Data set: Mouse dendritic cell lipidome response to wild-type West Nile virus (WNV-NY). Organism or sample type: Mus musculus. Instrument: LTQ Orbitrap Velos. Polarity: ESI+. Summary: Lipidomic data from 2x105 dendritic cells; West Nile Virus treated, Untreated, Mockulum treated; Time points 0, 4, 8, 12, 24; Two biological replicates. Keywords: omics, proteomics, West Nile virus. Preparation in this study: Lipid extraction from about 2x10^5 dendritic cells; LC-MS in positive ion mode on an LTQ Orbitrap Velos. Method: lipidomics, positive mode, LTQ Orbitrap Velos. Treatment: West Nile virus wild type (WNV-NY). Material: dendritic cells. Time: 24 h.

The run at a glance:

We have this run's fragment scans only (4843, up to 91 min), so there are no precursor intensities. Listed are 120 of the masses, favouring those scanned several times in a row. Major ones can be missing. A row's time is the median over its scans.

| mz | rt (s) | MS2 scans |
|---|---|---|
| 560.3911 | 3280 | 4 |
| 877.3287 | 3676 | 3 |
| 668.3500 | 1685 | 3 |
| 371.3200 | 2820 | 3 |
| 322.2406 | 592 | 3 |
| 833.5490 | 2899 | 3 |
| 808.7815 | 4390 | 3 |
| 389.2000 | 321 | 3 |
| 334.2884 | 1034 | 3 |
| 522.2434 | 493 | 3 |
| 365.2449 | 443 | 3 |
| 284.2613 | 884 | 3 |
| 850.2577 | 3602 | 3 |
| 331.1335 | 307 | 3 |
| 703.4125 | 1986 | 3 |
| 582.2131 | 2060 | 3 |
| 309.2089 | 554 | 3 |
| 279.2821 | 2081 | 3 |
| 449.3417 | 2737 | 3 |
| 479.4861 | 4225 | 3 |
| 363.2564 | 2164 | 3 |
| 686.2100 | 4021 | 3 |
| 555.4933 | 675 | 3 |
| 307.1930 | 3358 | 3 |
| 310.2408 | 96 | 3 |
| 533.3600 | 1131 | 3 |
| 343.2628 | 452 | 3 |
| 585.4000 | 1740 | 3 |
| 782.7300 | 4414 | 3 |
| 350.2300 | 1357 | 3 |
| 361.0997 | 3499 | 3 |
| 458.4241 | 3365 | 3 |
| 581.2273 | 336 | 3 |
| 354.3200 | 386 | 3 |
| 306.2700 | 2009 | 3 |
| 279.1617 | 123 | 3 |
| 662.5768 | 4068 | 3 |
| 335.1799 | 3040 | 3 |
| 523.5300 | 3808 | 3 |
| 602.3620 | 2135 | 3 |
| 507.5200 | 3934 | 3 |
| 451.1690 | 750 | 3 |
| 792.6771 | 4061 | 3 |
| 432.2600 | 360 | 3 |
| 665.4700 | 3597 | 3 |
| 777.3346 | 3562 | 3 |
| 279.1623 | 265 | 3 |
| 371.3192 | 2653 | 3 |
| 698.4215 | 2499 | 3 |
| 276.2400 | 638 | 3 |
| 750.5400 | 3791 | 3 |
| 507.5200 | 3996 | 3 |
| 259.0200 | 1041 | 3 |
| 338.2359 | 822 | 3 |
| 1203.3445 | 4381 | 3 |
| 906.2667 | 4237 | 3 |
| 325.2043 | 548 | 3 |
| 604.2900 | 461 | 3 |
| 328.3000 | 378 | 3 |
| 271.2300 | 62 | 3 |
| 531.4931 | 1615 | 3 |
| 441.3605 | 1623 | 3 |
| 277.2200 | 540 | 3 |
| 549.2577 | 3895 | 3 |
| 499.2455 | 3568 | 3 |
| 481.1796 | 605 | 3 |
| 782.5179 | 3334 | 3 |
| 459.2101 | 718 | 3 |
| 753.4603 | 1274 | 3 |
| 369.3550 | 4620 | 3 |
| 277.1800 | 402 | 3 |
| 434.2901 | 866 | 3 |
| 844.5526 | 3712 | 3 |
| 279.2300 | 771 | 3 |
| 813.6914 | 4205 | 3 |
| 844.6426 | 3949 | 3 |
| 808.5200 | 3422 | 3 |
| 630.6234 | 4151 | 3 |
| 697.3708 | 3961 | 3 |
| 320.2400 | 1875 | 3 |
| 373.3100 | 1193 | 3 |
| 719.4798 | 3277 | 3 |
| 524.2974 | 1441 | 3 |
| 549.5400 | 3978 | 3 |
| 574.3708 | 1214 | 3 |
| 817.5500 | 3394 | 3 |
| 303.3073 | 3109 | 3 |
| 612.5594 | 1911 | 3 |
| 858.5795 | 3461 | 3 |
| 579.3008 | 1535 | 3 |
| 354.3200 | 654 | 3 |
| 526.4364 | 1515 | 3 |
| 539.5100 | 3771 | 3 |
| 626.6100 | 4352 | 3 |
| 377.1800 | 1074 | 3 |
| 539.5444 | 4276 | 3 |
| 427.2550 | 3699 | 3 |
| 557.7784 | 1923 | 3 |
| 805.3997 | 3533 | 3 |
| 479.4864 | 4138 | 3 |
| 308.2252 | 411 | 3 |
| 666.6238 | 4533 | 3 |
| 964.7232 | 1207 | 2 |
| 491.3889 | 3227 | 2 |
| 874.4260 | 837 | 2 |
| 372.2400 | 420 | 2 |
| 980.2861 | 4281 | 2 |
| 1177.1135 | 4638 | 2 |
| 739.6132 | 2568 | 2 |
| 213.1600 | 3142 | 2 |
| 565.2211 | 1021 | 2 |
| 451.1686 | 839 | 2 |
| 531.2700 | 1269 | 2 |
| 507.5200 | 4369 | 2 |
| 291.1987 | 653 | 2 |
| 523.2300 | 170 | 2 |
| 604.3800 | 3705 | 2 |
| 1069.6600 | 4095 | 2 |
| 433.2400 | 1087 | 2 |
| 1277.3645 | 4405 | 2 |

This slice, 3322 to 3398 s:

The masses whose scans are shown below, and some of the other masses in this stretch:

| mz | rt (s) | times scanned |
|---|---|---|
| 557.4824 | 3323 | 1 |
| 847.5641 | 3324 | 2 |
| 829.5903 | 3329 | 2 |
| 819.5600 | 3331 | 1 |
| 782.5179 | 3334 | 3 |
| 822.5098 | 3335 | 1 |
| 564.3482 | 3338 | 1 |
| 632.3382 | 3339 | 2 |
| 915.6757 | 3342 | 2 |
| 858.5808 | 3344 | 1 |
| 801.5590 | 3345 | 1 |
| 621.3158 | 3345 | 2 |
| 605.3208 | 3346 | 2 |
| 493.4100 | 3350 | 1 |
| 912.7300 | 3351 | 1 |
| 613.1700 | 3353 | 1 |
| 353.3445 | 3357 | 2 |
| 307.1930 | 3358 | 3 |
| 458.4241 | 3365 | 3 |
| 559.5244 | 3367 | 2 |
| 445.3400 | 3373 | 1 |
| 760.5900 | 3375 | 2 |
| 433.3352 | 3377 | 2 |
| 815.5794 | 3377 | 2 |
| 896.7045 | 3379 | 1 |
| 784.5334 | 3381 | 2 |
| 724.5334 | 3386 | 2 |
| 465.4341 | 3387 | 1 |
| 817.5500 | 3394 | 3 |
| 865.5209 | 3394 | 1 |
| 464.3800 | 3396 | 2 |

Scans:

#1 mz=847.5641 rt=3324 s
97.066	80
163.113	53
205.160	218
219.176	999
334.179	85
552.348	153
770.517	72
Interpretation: Fragments with one fitting formula: 163.113 C11H15O+, 97.066 C6H9O+.

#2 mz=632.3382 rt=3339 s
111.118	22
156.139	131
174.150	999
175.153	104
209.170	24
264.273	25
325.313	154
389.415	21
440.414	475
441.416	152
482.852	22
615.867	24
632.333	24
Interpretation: Fragments with one fitting formula: 174.150 C9H20NO2+, 156.139 C9H18NO+.

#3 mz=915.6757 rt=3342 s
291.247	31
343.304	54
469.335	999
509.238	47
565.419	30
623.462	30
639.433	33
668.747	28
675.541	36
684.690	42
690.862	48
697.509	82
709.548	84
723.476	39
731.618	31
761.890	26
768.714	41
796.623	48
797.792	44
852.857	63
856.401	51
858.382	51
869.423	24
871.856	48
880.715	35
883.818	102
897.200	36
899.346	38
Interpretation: Fragments: 709.548 C45H73O6+, 469.335 C30H45O4+. Tentative composition C56H92NaO8+.

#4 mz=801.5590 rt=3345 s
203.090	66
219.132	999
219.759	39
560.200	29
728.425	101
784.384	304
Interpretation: Tentative composition C48H73N4O6+. This ion alone may not settle the call.

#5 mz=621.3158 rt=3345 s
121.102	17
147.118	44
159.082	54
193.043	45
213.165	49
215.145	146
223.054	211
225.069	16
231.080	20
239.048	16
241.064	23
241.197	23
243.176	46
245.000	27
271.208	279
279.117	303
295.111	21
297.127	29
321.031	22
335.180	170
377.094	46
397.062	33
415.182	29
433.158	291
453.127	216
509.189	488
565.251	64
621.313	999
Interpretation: Likely formula C33H50O7P2 ([M+H]+, ion C33H51O7P2+).

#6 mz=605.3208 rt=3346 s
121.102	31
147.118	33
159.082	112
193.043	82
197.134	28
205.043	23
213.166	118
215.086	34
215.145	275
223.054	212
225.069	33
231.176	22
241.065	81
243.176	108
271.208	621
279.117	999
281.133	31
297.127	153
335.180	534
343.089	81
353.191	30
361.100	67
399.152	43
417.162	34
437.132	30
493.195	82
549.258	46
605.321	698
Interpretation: Assigned ions: 335.180 C19H28O3P+, 279.117 C15H20O3P+, 271.208 C19H27O+, 223.054 C11H12O3P+, 215.145 C15H19O+, 213.166 C16H21+. Putatively Bis (2,4-di-tert-butylphenyl) pentaerythritol diphosphite (C33H50O6P2, [M+H]+): CC(C)(C)c1ccc(OP2OCC3(CO2)COP(Oc2ccc(C(C)(C)C)cc2C(C)(C)C)OC3)c(C(C)(C)C)c1

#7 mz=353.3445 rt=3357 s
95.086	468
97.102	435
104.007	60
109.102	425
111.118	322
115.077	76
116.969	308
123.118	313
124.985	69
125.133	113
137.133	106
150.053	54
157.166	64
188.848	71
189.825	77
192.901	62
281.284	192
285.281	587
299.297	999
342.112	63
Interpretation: Tentative composition C23H45O2+.

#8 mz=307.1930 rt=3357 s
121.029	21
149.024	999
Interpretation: Likely formula C18H26O4 ([M+H]+, ion C18H27O4+).

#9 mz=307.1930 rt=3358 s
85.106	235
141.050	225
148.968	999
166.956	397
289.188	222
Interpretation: Composition C18H27O4+; not identified further. This scan alone may not settle the call. Much of the strong signal is not assigned to this ion.

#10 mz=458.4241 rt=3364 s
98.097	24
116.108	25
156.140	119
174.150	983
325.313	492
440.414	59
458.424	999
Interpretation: Likely formula C27H55NO4 ([M+H]+, ion C27H56NO4+).
Ranked candidates for C27H55NO4 [M+H]+:
0.10 CCCCCCCCCCCCCCCCCC(=O)OC(C)CN(CC(C)O)CC(C)O (in silico)
0.90 not listed

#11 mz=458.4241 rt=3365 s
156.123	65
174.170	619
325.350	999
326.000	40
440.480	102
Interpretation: Composition C27H56NO4+; not identified further. This scan alone may not settle the call.

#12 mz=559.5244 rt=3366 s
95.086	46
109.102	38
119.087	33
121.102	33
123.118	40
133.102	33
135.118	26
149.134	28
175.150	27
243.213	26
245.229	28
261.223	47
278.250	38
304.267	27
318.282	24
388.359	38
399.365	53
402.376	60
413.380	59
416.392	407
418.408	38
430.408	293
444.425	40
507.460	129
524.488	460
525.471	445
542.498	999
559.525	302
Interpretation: Assigned ions: 542.498 C36H64NO2+, 524.488 C36H62NO+. Tentative composition C36H67N2O2+.

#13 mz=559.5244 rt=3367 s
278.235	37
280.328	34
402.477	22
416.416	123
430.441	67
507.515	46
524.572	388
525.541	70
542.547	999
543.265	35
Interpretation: Reads as inorganic or metal-containing ion.

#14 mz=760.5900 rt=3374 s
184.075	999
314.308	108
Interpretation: [M+H]+ of PC 34:1, C42H82NO8P.

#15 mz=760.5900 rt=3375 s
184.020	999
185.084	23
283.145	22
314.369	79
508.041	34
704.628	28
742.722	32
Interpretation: Tentative composition C42H83NO8P+. This scan alone may not settle the call.

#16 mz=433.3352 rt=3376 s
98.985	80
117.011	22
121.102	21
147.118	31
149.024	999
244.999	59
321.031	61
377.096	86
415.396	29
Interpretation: Candidate ion formulas, none certain: C27H45O4+ 0.76. If right, neutral C27H44O4, [M+H]+.

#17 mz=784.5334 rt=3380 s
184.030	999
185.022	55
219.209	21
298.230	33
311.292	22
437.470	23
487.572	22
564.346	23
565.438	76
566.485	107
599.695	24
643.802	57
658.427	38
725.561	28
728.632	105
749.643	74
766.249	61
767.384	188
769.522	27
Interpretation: Tentative composition C48H70N3O6+. This ion alone may not settle the call.

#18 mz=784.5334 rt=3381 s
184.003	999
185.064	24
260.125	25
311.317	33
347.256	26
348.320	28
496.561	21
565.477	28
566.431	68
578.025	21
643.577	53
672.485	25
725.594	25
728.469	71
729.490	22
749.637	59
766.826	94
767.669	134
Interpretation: Tentative composition C48H70N3O6+. This ion alone may not settle the call.

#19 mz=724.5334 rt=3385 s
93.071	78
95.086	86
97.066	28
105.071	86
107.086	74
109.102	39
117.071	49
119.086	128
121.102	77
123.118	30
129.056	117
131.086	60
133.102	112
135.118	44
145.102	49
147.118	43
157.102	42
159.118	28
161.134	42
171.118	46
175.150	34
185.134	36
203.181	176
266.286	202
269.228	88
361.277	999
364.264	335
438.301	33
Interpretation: Fragments: 364.264 C18H39NO4P+, 361.277 C23H37O3+. Composition C41H75NO7P+; not identified further. Likely class: Glycerophospholipids.

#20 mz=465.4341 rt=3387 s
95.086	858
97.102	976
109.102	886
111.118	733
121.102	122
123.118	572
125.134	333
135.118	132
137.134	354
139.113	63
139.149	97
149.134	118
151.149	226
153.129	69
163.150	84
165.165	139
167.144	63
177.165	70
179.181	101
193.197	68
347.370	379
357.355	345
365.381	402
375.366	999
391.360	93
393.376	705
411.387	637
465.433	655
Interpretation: Assigned product ions: 375.366 C26H47O+, 109.102 C8H13+, 97.102 C7H13+, 95.086 C7H11+. Tentative composition C30H57O3+.

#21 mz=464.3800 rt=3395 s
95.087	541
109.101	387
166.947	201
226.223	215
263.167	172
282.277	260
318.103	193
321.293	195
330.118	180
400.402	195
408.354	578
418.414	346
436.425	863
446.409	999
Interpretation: Fragments with one fitting formula: 109.101 C8H13+, 95.087 C7H11+.

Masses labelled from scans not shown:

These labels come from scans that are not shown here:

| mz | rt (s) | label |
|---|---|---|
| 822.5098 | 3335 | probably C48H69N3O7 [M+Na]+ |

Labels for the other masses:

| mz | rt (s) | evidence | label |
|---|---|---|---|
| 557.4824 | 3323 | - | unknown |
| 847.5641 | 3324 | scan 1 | unknown |
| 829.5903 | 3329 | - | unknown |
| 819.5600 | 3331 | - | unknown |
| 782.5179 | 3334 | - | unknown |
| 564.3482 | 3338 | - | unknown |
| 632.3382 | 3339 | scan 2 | unknown |
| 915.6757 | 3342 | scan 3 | tentatively C56H92NaO8+ |
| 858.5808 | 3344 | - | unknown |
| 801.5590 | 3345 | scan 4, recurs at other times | tentatively C48H73N4O6+ (perhaps background, or a peak's tail) |
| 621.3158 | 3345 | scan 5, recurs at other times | probably C33H50O7P2 [M+H]+ (perhaps background, or a peak's tail) |
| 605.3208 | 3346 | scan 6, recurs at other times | putatively Bis (2,4-di-tert-butylphenyl) pentaerythritol diphosphite, C33H50O6P2 [M+H]+, usually a lab contaminant (perhaps background, or a peak's tail) |
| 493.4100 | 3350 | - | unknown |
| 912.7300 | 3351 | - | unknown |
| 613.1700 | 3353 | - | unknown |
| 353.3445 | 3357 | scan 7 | tentatively C23H45O2+ |
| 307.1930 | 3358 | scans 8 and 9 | probably C18H26O4 [M+H]+ |
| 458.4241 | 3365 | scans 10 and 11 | probably C27H55NO4 [M+H]+ |
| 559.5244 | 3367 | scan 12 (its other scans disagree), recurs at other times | tentatively C36H67N2O2+ (perhaps background, or a peak's tail) |
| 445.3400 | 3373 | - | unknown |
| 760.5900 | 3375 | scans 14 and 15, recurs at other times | PC 34:1, C42H82NO8P [M+H]+ (perhaps background, or a peak's tail) |
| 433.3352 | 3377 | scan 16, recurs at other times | unknown (perhaps background, or a peak's tail) |
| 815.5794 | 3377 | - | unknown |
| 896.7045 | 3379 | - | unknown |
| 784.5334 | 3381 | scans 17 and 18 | tentatively C48H70N3O6+ |
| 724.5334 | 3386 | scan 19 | C41H75NO7P+ |
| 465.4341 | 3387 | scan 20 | tentatively C30H57O3+ |
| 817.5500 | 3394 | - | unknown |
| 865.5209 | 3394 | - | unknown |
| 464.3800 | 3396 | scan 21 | unknown |